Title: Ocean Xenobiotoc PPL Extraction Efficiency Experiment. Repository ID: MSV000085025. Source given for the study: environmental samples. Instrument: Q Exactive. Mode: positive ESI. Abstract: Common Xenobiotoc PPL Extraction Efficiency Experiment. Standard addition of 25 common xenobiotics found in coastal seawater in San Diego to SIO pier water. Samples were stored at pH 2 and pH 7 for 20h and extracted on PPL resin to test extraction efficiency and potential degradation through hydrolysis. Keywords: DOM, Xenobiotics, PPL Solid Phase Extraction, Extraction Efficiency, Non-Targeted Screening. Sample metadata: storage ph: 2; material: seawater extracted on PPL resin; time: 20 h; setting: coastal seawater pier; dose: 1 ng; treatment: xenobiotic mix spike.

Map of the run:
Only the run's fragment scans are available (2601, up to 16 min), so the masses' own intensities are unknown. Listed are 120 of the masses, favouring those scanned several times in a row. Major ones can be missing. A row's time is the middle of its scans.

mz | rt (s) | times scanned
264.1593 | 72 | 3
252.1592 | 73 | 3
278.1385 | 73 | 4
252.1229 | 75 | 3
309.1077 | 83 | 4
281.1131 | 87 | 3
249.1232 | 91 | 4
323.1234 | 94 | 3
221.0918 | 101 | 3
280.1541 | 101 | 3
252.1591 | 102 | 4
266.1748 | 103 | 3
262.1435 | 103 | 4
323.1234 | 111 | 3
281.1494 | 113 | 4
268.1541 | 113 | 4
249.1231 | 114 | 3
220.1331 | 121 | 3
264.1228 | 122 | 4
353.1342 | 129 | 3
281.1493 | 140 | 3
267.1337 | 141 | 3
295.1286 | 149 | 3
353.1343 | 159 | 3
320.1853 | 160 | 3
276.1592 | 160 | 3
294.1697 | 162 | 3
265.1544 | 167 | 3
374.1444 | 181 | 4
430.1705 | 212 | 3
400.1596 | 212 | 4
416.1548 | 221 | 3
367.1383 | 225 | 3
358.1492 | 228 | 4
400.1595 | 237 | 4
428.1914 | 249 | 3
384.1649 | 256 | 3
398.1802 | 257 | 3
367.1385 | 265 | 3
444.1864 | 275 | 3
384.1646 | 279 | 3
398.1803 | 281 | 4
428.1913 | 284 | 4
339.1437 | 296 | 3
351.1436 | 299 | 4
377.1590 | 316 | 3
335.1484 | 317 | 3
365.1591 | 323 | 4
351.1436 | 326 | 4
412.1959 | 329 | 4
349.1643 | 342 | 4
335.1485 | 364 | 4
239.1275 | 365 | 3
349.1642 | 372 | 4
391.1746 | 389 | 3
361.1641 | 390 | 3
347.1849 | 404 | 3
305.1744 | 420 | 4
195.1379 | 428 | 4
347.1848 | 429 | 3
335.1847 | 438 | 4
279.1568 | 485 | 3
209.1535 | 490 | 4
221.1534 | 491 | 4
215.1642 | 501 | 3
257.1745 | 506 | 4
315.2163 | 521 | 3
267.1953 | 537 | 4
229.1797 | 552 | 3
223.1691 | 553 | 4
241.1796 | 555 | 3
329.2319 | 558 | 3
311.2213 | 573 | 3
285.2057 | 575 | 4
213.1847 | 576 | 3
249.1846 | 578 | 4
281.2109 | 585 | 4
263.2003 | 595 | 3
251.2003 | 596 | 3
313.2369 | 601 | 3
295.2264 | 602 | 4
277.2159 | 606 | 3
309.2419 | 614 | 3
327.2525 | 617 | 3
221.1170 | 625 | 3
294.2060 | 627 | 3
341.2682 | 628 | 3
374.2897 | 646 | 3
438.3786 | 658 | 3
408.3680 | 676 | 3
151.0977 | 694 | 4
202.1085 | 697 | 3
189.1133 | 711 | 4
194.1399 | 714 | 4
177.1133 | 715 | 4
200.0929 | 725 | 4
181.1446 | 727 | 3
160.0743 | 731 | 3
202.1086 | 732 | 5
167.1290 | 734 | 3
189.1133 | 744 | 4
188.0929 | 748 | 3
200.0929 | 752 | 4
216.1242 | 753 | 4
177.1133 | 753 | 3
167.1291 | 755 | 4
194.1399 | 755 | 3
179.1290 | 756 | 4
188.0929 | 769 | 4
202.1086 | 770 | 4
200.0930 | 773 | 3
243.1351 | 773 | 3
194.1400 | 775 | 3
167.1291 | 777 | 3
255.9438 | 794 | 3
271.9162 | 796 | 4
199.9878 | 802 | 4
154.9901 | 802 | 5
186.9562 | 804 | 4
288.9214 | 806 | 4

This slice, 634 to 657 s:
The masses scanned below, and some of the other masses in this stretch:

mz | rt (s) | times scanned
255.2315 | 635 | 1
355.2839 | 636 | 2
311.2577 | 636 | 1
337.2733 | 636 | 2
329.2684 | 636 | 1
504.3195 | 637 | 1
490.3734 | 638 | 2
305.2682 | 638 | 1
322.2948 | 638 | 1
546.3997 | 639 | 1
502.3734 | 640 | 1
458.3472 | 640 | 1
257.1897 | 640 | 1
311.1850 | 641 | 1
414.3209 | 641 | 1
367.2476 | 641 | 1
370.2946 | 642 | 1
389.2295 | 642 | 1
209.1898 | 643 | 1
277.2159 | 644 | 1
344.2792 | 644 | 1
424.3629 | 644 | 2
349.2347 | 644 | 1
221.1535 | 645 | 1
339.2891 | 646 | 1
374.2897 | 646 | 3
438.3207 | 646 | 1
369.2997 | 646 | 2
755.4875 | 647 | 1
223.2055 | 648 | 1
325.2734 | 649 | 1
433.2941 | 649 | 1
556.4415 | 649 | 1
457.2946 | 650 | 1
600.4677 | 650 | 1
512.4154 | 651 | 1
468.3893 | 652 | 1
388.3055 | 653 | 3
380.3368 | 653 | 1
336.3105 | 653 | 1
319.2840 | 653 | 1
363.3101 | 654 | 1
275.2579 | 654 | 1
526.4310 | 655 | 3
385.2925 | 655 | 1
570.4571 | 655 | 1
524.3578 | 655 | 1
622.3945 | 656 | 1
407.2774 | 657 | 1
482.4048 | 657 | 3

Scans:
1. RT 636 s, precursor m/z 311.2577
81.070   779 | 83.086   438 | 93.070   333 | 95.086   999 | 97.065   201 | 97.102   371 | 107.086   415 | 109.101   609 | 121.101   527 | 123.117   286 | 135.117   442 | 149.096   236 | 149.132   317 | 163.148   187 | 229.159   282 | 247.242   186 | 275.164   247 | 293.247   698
The ion is C19H35O3+. Estimated probability 1.00.
Annotated peaks:
  m/z 81.070 C6H9+
  m/z 83.086 C6H11+
  m/z 93.070 C7H9+
  m/z 95.086 C7H11+
  m/z 97.065 C6H9O+
  m/z 97.102 C7H13+
  m/z 107.086 C8H11+
  m/z 109.101 C8H13+
  m/z 123.117 C9H15+
  m/z 135.117 C10H15+
  m/z 149.096 C10H13O+
  m/z 149.132 C11H17+
  m/z 163.148 C12H19+
  m/z 247.242 C18H31+

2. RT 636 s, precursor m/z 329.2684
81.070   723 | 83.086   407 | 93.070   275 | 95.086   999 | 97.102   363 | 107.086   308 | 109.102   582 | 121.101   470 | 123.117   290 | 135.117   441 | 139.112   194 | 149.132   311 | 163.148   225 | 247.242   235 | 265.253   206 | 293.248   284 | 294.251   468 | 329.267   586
C19H36O4, [M+H]+: MG 16:1 or an isomer (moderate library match). The spectrum does not separate it from Avocadene 1-acetate.
Annotated peaks:
  m/z 81.070 C6H9+
  m/z 83.086 C6H11+
  m/z 93.070 C7H9+
  m/z 95.086 C7H11+
  m/z 97.102 C7H13+
  m/z 107.086 C8H11+
  m/z 109.102 C8H13+
  m/z 123.117 C9H15+
  m/z 135.117 C10H15+
  m/z 139.112 C9H15O+
  m/z 149.132 C11H17+
  m/z 163.148 C12H19+
  m/z 329.267 precursor

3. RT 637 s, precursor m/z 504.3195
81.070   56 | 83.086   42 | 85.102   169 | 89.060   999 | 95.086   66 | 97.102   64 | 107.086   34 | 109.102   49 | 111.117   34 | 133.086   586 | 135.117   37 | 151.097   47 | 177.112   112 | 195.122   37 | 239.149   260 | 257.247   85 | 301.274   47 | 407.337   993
Likely C12-alkyl-5-ethoxy-sulfate, CCCCCCCCCCCCOCCOCCOCCOCCOCCOS(=O)(=O)O or a close isomer (C22H46O9S, [M+NH4]+). Estimated probability 0.73.
Annotated peaks:
  m/z 81.070 C6H9+
  m/z 83.086 C6H11+
  m/z 85.102 C6H13+
  m/z 89.060 C4H9O2+
  m/z 95.086 C7H11+
  m/z 97.102 C7H13+
  m/z 109.102 C8H13+
  m/z 151.097 C6H15O4+
  m/z 177.112 C8H17O4+
  m/z 239.149 C10H23O6+
  m/z 257.247 C16H33O2+
  m/z 301.274 C18H37O3+
  m/z 407.337 C22H47O6+

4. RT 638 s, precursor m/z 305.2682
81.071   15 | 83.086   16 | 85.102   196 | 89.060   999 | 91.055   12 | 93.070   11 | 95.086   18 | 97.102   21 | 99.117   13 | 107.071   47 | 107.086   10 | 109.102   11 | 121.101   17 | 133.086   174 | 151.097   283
The ion is C17H37O4+. Estimated probability 1.00. Class: Organooxygen compounds.
Annotated peaks:
  m/z 85.102 C6H13+
  m/z 107.071 C4H11O3+
  m/z 151.097 C6H15O4+

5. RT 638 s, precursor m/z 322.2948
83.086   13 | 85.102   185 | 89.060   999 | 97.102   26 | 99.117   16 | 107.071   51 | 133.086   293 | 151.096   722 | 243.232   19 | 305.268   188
[M+NH4]+ of C17H36O4; a weak lead is 2-[2-(2-undecoxyethoxy)ethoxy]ethanol, CCCCCCCCCCCOCCOCCOCCO or something close to it. Estimated probability 0.69. Class: Organooxygen compounds.
Annotated peaks:
  m/z 85.102 C6H13+
  m/z 107.071 C4H11O3+
  m/z 151.096 C6H15O4+
  m/z 305.268 C17H37O4+

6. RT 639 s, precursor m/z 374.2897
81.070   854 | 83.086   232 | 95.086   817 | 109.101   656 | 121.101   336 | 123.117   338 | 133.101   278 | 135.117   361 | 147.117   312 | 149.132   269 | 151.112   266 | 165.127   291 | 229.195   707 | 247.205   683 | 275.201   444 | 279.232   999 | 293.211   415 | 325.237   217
C20H40NO5+; most likely C20H36O5 as [M+NH4]+. No structure assigned. Estimated probability 0.99.
Annotated peaks:
  m/z 81.070 C6H9+
  m/z 83.086 C6H11+
  m/z 95.086 C7H11+
  m/z 109.101 C8H13+
  m/z 123.117 C9H15+
  m/z 135.117 C10H15+
  m/z 147.117 C11H15+
  m/z 149.132 C11H17+
  m/z 151.112 C10H15O+
  m/z 165.127 C11H17O+
  m/z 229.195 C17H25+
  m/z 247.205 C17H27O+
  m/z 275.201 C18H27O2+
  m/z 279.232 C18H31O2+
  m/z 293.211 C18H29O3+
  m/z 325.237 C19H33O4+

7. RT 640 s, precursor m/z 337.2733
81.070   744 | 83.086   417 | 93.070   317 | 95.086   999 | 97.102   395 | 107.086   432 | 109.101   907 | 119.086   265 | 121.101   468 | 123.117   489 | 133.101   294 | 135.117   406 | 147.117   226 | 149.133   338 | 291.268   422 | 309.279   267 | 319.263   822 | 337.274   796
The ion is C21H37O3+. Estimated probability 0.99.
Annotated peaks:
  m/z 81.070 C6H9+
  m/z 83.086 C6H11+
  m/z 93.070 C7H9+
  m/z 95.086 C7H11+
  m/z 97.102 C7H13+
  m/z 107.086 C8H11+
  m/z 109.101 C8H13+
  m/z 119.086 C9H11+
  m/z 123.117 C9H15+
  m/z 135.117 C10H15+
  m/z 147.117 C11H15+
  m/z 149.133 C11H17+
  m/z 309.279 C20H37O2+
  m/z 337.274 precursor

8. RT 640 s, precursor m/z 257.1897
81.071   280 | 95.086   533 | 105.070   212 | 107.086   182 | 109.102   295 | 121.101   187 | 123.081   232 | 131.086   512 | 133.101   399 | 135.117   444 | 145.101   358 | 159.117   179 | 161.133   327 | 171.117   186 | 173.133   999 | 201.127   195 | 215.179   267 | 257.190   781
The ion is C18H25O+. Estimated probability 1.00.
Annotated peaks:
  m/z 81.071 C6H9+
  m/z 95.086 C7H11+
  m/z 105.070 C8H9+
  m/z 107.086 C8H11+
  m/z 109.102 C8H13+
  m/z 123.081 C8H11O+
  m/z 131.086 C10H11+
  m/z 135.117 C10H15+
  m/z 145.101 C11H13+
  m/z 159.117 C12H15+
  m/z 161.133 C12H17+
  m/z 171.117 C13H15+
  m/z 173.133 C13H17+
  m/z 201.127 C14H17O+
  m/z 215.179 C16H23+
  m/z 257.190 precursor

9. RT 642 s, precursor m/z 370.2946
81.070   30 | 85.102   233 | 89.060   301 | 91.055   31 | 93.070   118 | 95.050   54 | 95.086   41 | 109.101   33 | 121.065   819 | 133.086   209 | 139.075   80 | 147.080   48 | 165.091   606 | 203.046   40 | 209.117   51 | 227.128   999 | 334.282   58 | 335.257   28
C21H40NO4+; most likely C21H36O4 as [M+NH4]+. No structure assigned. Estimated probability 0.98.
Candidates for C21H36O4 [M+NH4]+, with the chance of each:
  CCCCCCC(C)(C)c1ccc(OCCOCCOCCO)cc1 (0.29)
  other (0.71)
Annotated peaks:
  m/z 85.102 C6H13+
  m/z 93.070 C7H9+
  m/z 95.050 C6H7O+
  m/z 95.086 C7H11+
  m/z 121.065 C8H9O+
  m/z 139.075 C8H11O2+
  m/z 147.080 C10H11O+
  m/z 165.091 C10H13O2+
  m/z 227.128 C12H19O4+

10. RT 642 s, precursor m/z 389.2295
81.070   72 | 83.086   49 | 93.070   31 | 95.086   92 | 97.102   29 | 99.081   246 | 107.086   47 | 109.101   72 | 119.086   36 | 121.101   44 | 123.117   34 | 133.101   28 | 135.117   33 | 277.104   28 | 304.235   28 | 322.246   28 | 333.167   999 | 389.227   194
C21H34NaO5+; most likely C21H34O5 as [M+Na]+. No structure assigned. Estimated probability 0.78.
Annotated peaks:
  m/z 81.070 C6H9+
  m/z 83.086 C6H11+
  m/z 95.086 C7H11+
  m/z 99.081 C6H11O+
  m/z 107.086 C8H11+
  m/z 109.101 C8H13+
  m/z 333.167 C17H26NaO5+
  m/z 389.227 precursor

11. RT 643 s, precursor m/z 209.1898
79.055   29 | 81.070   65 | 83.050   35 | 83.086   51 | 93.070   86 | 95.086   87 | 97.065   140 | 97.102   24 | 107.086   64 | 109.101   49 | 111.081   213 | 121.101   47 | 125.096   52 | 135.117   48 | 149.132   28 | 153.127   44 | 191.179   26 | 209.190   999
The ion is C14H25O+. Estimated probability 1.00.
Annotated peaks:
  m/z 79.055 C6H7+
  m/z 81.070 C6H9+
  m/z 83.050 C5H7O+
  m/z 83.086 C6H11+
  m/z 93.070 C7H9+
  m/z 95.086 C7H11+
  m/z 97.065 C6H9O+
  m/z 97.102 C7H13+
  m/z 107.086 C8H11+
  m/z 109.101 C8H13+
  m/z 111.081 C7H11O+
  m/z 125.096 C8H13O+
  m/z 135.117 C10H15+
  m/z 149.132 C11H17+
  m/z 153.127 C10H17O+
  m/z 191.179 C14H23+
  m/z 209.190 precursor

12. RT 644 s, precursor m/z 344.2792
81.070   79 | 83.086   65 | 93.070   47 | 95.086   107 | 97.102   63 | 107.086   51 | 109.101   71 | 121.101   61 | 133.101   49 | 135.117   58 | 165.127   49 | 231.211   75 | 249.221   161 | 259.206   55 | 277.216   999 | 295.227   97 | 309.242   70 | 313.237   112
C19H38NO4+; most likely C19H34O4 as [M+NH4]+. No structure assigned. Estimated probability 0.98.
Annotated peaks:
  m/z 81.070 C6H9+
  m/z 83.086 C6H11+
  m/z 93.070 C7H9+
  m/z 95.086 C7H11+
  m/z 97.102 C7H13+
  m/z 107.086 C8H11+
  m/z 109.101 C8H13+
  m/z 135.117 C10H15+
  m/z 165.127 C11H17O+
  m/z 231.211 C17H27+
  m/z 249.221 C17H29O+
  m/z 259.206 C18H27O+
  m/z 277.216 C18H29O2+
  m/z 295.227 C18H31O3+
  m/z 309.242 C19H33O3+

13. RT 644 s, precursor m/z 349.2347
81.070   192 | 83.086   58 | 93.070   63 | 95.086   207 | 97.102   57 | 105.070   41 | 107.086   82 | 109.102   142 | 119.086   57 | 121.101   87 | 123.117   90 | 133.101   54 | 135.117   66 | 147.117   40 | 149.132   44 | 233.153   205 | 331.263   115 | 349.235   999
Comes out with scan 12, and together they fit one molecule, C19H34O4, as [M+NH4]+ there and [M+Na]+ here. So this ion is probably C19H34NaO4+.
Annotated peaks:
  m/z 81.070 C6H9+
  m/z 83.086 C6H11+
  m/z 93.070 C7H9+
  m/z 95.086 C7H11+
  m/z 97.102 C7H13+
  m/z 105.070 C8H9+
  m/z 107.086 C8H11+
  m/z 109.102 C8H13+
  m/z 119.086 C9H11+
  m/z 123.117 C9H15+
  m/z 135.117 C10H15+
  m/z 147.117 C11H15+
  m/z 149.132 C11H17+
  m/z 349.235 precursor

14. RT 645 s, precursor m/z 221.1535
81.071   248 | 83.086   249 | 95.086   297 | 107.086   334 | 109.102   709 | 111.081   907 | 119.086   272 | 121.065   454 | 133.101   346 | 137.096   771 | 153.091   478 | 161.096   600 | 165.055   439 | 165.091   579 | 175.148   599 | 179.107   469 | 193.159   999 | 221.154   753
The ion is C14H21O2+. Estimated probability 1.00.
Annotated peaks:
  m/z 81.071 C6H9+
  m/z 83.086 C6H11+
  m/z 95.086 C7H11+
  m/z 107.086 C8H11+
  m/z 109.102 C8H13+
  m/z 111.081 C7H11O+
  m/z 119.086 C9H11+
  m/z 121.065 C8H9O+
  m/z 137.096 C9H13O+
  m/z 153.091 C9H13O2+
  m/z 161.096 C11H13O+
  m/z 165.091 C10H13O2+
  m/z 175.148 C13H19+
  m/z 179.107 C11H15O2+
  m/z 193.159 C13H21O+
  m/z 221.154 precursor

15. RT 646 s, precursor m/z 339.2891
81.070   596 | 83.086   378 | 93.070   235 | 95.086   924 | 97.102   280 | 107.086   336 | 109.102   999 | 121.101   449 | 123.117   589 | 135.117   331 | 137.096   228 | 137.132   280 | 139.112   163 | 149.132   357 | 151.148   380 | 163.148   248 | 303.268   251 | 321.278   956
The ion is C21H39O3+. Estimated probability 0.99.
Annotated peaks:
  m/z 81.070 C6H9+
  m/z 83.086 C6H11+
  m/z 93.070 C7H9+
  m/z 95.086 C7H11+
  m/z 97.102 C7H13+
  m/z 107.086 C8H11+
  m/z 109.102 C8H13+
  m/z 123.117 C9H15+
  m/z 135.117 C10H15+
  m/z 137.096 C9H13O+
  m/z 137.132 C10H17+
  m/z 139.112 C9H15O+
  m/z 149.132 C11H17+
  m/z 151.148 C11H19+
  m/z 163.148 C12H19+
  m/z 303.268 C21H35O+

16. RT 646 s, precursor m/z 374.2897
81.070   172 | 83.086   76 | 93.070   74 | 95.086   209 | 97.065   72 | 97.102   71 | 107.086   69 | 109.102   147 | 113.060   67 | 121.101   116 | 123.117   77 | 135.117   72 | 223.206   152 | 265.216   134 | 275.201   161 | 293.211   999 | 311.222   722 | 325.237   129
The ion is C20H40NO5+. Estimated probability 1.00.
Annotated peaks:
  m/z 81.070 C6H9+
  m/z 83.086 C6H11+
  m/z 93.070 C7H9+
  m/z 95.086 C7H11+
  m/z 97.065 C6H9O+
  m/z 97.102 C7H13+
  m/z 107.086 C8H11+
  m/z 109.102 C8H13+
  m/z 113.060 C6H9O2+
  m/z 123.117 C9H15+
  m/z 135.117 C10H15+
  m/z 223.206 C15H27O+
  m/z 265.216 C17H29O2+
  m/z 275.201 C18H27O2+
  m/z 293.211 C18H29O3+
  m/z 311.222 C18H31O4+
  m/z 325.237 C19H33O4+

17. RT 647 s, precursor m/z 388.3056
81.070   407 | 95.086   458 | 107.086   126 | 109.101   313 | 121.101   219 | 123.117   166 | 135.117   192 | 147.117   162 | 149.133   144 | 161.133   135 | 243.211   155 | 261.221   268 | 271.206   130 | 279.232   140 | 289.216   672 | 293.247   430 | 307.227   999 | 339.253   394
C21H42NO5+; most likely C21H38O5 as [M+NH4]+. No structure assigned. Estimated probability 0.97.
Annotated peaks:
  m/z 81.070 C6H9+
  m/z 95.086 C7H11+
  m/z 107.086 C8H11+
  m/z 109.101 C8H13+
  m/z 123.117 C9H15+
  m/z 135.117 C10H15+
  m/z 147.117 C11H15+
  m/z 149.133 C11H17+
  m/z 161.133 C12H17+
  m/z 243.211 C18H27+
  m/z 261.221 C18H29O+
  m/z 271.206 C19H27O+
  m/z 279.232 C18H31O2+
  m/z 289.216 C19H29O2+
  m/z 293.247 C19H33O2+
  m/z 307.227 C19H31O3+
  m/z 339.253 C20H35O4+

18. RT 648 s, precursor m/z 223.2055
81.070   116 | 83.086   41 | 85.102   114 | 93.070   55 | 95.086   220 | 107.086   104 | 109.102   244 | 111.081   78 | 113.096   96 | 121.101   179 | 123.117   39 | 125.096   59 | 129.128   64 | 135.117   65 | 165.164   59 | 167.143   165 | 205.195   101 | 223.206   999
The ion is C15H27O+. Estimated probability 1.00.
Annotated peaks:
  m/z 81.070 C6H9+
  m/z 83.086 C6H11+
  m/z 85.102 C6H13+
  m/z 93.070 C7H9+
  m/z 95.086 C7H11+
  m/z 107.086 C8H11+
  m/z 109.102 C8H13+
  m/z 111.081 C7H11O+
  m/z 113.096 C7H13O+
  m/z 123.117 C9H15+
  m/z 125.096 C8H13O+
  m/z 129.128 C8H17O+
  m/z 135.117 C10H15+
  m/z 165.164 C12H21+
  m/z 167.143 C11H19O+
  m/z 205.195 C15H25+
  m/z 223.206 precursor

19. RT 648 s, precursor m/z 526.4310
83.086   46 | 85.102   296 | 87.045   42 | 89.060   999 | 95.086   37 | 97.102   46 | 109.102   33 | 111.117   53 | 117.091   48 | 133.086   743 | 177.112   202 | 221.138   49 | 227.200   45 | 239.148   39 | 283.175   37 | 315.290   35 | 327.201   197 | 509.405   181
C27H60NO8+; most likely C27H56O8 as [M+NH4]+. No structure assigned. Estimated probability 0.95.
Candidates for C27H56O8 [M+NH4]+, with the chance of each:
  CCCCCCCCCCCCCOCCOCCOCCOCCOCCOCCOCCO (0.19)
  CCCCCCCCCCCC(C)OCCOCCOCCOCCOCCOCCOCCO (in silico) (0.10)
  other (0.71)
Annotated peaks:
  m/z 83.086 C6H11+
  m/z 85.102 C6H13+
  m/z 87.045 C4H7O2+
  m/z 97.102 C7H13+
  m/z 111.117 C8H15+
  m/z 117.091 C6H13O2+
  m/z 227.200 C14H27O2+
  m/z 327.201 C14H31O8+
  m/z 509.405 C27H57O8+

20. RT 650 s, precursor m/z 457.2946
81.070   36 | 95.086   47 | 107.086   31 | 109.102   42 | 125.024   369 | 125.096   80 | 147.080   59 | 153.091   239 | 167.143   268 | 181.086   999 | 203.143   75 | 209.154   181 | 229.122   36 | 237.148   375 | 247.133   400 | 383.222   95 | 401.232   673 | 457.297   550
The ion is C28H41O5+. Estimated probability 0.97.
Annotated peaks:
  m/z 95.086 C7H11+
  m/z 109.102 C8H13+
  m/z 125.024 C6H5O3+
  m/z 125.096 C8H13O+
  m/z 147.080 C10H11O+
  m/z 153.091 C9H13O2+
  m/z 167.143 C11H19O+
  m/z 181.086 C10H13O3+
  m/z 203.143 C14H19O+
  m/z 209.154 C13H21O2+
  m/z 237.148 C14H21O3+
  m/z 247.133 C15H19O3+
  m/z 383.222 C24H31O4+
  m/z 401.232 C24H33O5+
  m/z 457.297 precursor

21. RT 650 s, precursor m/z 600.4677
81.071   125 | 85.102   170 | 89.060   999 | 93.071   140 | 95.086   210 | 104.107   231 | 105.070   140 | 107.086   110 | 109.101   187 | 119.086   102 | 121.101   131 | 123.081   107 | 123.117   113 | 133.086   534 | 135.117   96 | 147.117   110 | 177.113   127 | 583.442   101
The ion is C30H66NO10+. Estimated probability 1.00.
Annotated peaks:
  m/z 81.071 C6H9+
  m/z 85.102 C6H13+
  m/z 89.060 C4H9O2+
  m/z 93.071 C7H9+
  m/z 95.086 C7H11+
  m/z 105.070 C8H9+
  m/z 107.086 C8H11+
  m/z 109.101 C8H13+
  m/z 119.086 C9H11+
  m/z 123.081 C8H11O+
  m/z 123.117 C9H15+
  m/z 135.117 C10H15+
  m/z 147.117 C11H15+
  m/z 177.113 C8H17O4+
  m/z 583.442 C30H63O10+

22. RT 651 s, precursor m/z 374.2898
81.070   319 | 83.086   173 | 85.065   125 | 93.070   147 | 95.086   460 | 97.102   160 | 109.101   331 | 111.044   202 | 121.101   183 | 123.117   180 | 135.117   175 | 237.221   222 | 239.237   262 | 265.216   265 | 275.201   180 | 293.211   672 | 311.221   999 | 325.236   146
C20H40NO5+; most likely C20H36O5 as [M+NH4]+. No structure assigned. Estimated probability 0.96.
Annotated peaks:
  m/z 81.070 C6H9+
  m/z 83.086 C6H11+
  m/z 85.065 C5H9O+
  m/z 93.070 C7H9+
  m/z 95.086 C7H11+
  m/z 97.102 C7H13+
  m/z 109.101 C8H13+
  m/z 111.044 C6H7O2+
  m/z 123.117 C9H15+
  m/z 135.117 C10H15+
  m/z 237.221 C16H29O+
  m/z 239.237 C16H31O+
  m/z 265.216 C17H29O2+
  m/z 275.201 C18H27O2+
  m/z 293.211 C18H29O3+
  m/z 311.221 C18H31O4+

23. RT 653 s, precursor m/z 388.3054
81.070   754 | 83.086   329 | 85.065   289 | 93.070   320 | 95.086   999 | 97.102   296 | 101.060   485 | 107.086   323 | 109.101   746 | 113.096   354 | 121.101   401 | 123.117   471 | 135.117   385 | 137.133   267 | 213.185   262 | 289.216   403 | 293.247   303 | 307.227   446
C21H42NO5+; most likely C21H38O5 as [M+NH4]+. No structure assigned. Estimated probability 0.71.
Annotated peaks:
  m/z 81.070 C6H9+
  m/z 83.086 C6H11+
  m/z 85.065 C5H9O+
  m/z 93.070 C7H9+
  m/z 95.086 C7H11+
  m/z 97.102 C7H13+
  m/z 101.060 C5H9O2+
  m/z 107.086 C8H11+
  m/z 109.101 C8H13+
  m/z 113.096 C7H13O+
  m/z 123.117 C9H15+
  m/z 135.117 C10H15+
  m/z 137.133 C10H17+
  m/z 213.185 C13H25O2+
  m/z 289.216 C19H29O2+
  m/z 293.247 C19H33O2+
  m/z 307.227 C19H31O3+

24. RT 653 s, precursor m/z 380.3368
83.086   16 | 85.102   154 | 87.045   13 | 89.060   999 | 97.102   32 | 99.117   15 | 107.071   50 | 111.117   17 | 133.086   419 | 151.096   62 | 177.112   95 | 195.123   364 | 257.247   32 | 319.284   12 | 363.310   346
Likely 3,6,9,12-Tetraoxatetracosan-1-ol, CCCCCCCCCCCCOCCOCCOCCOCCO or a close isomer (C20H42O5, [M+NH4]+). Estimated probability 0.83.
Annotated peaks:
  m/z 85.102 C6H13+
  m/z 107.071 C4H11O3+
  m/z 151.096 C6H15O4+
  m/z 195.123 C8H19O5+
  m/z 363.310 C20H43O5+

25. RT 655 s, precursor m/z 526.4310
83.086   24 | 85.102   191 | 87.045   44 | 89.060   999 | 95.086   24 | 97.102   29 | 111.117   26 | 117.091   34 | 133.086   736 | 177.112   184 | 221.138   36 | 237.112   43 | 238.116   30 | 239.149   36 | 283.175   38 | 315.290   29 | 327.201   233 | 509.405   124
C27H60NO8+; most likely C27H56O8 as [M+NH4]+. No structure assigned. Estimated probability 0.96.
Candidates for C27H56O8 [M+NH4]+, with the chance of each:
  CCCCCCCCCCCCCOCCOCCOCCOCCOCCOCCOCCO (0.19)
  CCCCCCCCCCCC(C)OCCOCCOCCOCCOCCOCCOCCO (in silico) (0.10)
  other (0.71)
Annotated peaks:
  m/z 85.102 C6H13+
  m/z 87.045 C4H7O2+
  m/z 327.201 C14H31O8+
  m/z 509.405 C27H57O8+

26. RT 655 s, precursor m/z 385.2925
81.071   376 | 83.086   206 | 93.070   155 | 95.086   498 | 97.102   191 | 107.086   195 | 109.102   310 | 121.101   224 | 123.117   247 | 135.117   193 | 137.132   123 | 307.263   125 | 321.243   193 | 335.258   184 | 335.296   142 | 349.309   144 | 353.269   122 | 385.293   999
Elutes with scan 24, and the two masses fit one molecule, C20H42O5, as [M+NH4]+ there and [M+Na]+ here. [M+Na]+ of C20H42O5; a weak lead is 3,6,9,12-Tetraoxatetracosan-1-ol, CCCCCCCCCCCCOCCOCCOCCOCCO or something close to it. Estimated probability 0.65. Class: Organooxygen compounds. This ion alone may not settle the call.
Annotated peaks:
  m/z 81.071 C6H9+
  m/z 83.086 C6H11+
  m/z 93.070 C7H9+
  m/z 95.086 C7H11+
  m/z 97.102 C7H13+
  m/z 107.086 C8H11+
  m/z 109.102 C8H13+
  m/z 123.117 C9H15+
  m/z 135.117 C10H15+
  m/z 137.132 C10H17+
  m/z 307.263 C20H35O2+
  m/z 385.293 precursor

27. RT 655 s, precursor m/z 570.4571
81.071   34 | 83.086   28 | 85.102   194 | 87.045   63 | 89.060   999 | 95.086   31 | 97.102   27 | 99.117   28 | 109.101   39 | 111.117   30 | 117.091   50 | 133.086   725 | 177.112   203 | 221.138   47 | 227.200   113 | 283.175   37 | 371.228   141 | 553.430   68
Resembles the [M+NH4]+ spectrum of Polidocanol (CCCCCCCCCCCCOCCOCCOCCOCCOCCOCCOCCOCCOCCO, m/z 600.4681); the precursor differs by -CH2O. Likely C29H60O9, observed as [M+NH4]+. The link is tentative.
Annotated peaks:
  m/z 83.086 C6H11+
  m/z 85.102 C6H13+
  m/z 87.045 C4H7O2+
  m/z 89.060 C4H9O2+
  m/z 97.102 C7H13+
  m/z 99.117 C7H15+
  m/z 111.117 C8H15+
  m/z 117.091 C6H13O2+
  m/z 177.112 C8H17O4+
  m/z 221.138 C10H21O5+
  m/z 283.175 C12H27O7+
  m/z 371.228 C16H35O9+

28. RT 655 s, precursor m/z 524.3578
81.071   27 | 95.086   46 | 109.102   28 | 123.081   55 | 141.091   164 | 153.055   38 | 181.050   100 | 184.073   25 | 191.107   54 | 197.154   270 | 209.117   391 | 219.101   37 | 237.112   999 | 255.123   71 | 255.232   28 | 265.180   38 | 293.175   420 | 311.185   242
Best ion formula, uncertain: C29H50NO7+. Estimated probability 0.85.
Annotated peaks:
  m/z 95.086 C7H11+
  m/z 123.081 C8H11O+
  m/z 141.091 C8H13O2+
  m/z 181.050 C9H9O4+
  m/z 191.107 C12H15O2+
  m/z 197.154 C12H21O2+
  m/z 209.117 C12H17O3+
  m/z 237.112 C13H17O4+
  m/z 255.123 C13H19O5+
  m/z 293.175 C17H25O4+
  m/z 311.185 C17H27O5+

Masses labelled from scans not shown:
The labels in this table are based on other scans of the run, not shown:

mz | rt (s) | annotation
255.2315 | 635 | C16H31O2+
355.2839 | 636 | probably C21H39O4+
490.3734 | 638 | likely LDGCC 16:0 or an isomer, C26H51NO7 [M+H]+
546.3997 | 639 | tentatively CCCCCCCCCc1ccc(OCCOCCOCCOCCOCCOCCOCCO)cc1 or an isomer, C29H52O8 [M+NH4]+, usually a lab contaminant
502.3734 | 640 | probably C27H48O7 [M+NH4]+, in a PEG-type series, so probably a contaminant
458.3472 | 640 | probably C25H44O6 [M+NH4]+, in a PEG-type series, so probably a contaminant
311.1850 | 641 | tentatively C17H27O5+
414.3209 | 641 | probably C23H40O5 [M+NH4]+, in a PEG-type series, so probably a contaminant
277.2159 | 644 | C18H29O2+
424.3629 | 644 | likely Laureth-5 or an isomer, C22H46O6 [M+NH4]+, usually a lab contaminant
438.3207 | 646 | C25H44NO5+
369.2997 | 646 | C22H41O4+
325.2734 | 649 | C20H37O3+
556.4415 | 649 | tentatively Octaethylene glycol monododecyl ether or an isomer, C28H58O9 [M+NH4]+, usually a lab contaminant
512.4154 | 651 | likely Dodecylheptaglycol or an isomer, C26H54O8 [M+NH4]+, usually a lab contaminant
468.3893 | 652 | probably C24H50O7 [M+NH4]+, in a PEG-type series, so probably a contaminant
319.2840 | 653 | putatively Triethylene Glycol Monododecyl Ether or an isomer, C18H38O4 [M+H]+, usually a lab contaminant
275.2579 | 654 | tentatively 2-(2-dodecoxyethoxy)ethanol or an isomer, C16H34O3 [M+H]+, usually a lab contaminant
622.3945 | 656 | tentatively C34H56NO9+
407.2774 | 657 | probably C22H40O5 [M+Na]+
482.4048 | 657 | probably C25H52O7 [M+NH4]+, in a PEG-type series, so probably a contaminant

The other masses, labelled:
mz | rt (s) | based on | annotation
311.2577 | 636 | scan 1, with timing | probably [M+H-H2O]+ of the molecule that gives 329.2684 (tentatively MG 16:1 or an isomer)
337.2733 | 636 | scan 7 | C21H37O3+
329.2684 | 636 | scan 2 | tentatively MG 16:1 or an isomer, C19H36O4 [M+H]+
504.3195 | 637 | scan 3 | likely C12-alkyl-5-ethoxy-sulfate or an isomer, C22H46O9S [M+NH4]+, usually a lab contaminant
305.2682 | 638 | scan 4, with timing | probably [M+H]+ of the molecule that gives 322.2948 (tentatively 2-[2-(2-undecoxyethoxy)ethoxy]ethanol or an isomer), usually a lab contaminant
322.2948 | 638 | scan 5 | tentatively 2-[2-(2-undecoxyethoxy)ethoxy]ethanol or an isomer, C17H36O4 [M+NH4]+, usually a lab contaminant
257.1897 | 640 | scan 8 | C18H25O+
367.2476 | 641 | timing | probably [M+H]+ of the molecule that gives 389.2295 (C21H34O5)
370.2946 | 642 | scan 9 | probably C21H36O4 [M+NH4]+, in a PEG-type series, so probably a contaminant
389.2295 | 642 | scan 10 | probably C21H34O5 [M+Na]+
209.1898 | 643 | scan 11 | C14H25O+
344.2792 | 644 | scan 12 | probably C19H34O4 [M+NH4]+
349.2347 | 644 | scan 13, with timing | probably [M+Na]+ of the molecule that gives 344.2792 (C19H34O4)
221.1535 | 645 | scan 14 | C14H21O2+
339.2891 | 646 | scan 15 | C21H39O3+
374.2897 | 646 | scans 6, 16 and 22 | probably C20H36O5 [M+NH4]+
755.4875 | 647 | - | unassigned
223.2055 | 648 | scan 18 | C15H27O+
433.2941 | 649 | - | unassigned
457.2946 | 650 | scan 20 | C28H41O5+
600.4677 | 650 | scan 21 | C30H66NO10+, in a PEG-type series, so probably a contaminant
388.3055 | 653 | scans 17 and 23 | probably C21H38O5 [M+NH4]+
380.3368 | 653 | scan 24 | likely 3,6,9,12-Tetraoxatetracosan-1-ol or an isomer, C20H42O5 [M+NH4]+, usually a lab contaminant
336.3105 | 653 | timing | probably [M+NH4]+ of the molecule that gives 319.2840 (putatively Triethylene Glycol Monododecyl Ether or an isomer), usually a lab contaminant
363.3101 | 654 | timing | probably [M+H]+ of the molecule that gives 380.3368 (likely 3,6,9,12-Tetraoxatetracosan-1-ol or an isomer), usually a lab contaminant
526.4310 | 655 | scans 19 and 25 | probably C27H56O8 [M+NH4]+, in a PEG-type series, so probably a contaminant
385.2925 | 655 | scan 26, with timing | probably [M+Na]+ of the molecule that gives 380.3368 (likely 3,6,9,12-Tetraoxatetracosan-1-ol or an isomer), usually a lab contaminant
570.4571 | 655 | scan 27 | probably C29H60O9 [M+NH4]+, in a PEG-type series, so probably a contaminant
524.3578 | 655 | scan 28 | tentatively C29H50NO7+

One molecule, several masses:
- At 636 s, 2 masses probably come from one molecule, tentatively MG 16:1 or an isomer (C19H36O4): 329.2684 [M+H]+ and 311.2577 [M+H-H2O]+.
- At 638 s, 2 masses probably come from one molecule, tentatively 2-[2-(2-undecoxyethoxy)ethoxy]ethanol or an isomer (C17H36O4), usually a lab contaminant: 322.2948 [M+NH4]+ and 305.2682 [M+H]+.
- At 642 s, 2 masses probably come from one molecule, C21H34O5: 389.2295 [M+Na]+ and 367.2476 [M+H]+.
- At 644 s, 2 masses probably come from one molecule, C19H34O4: 344.2792 [M+NH4]+ and 349.2347 [M+Na]+.
- At 653 s, 3 masses probably come from one molecule, likely 3,6,9,12-Tetraoxatetracosan-1-ol or an isomer (C20H42O5), usually a lab contaminant: 380.3368 [M+NH4]+, 363.3101 [M+H]+ and 385.2925 [M+Na]+.
- At 653 s, 2 masses probably come from one molecule, putatively Triethylene Glycol Monododecyl Ether or an isomer (C18H38O4), usually a lab contaminant: 319.2840 [M+H]+ and 336.3105 [M+NH4]+.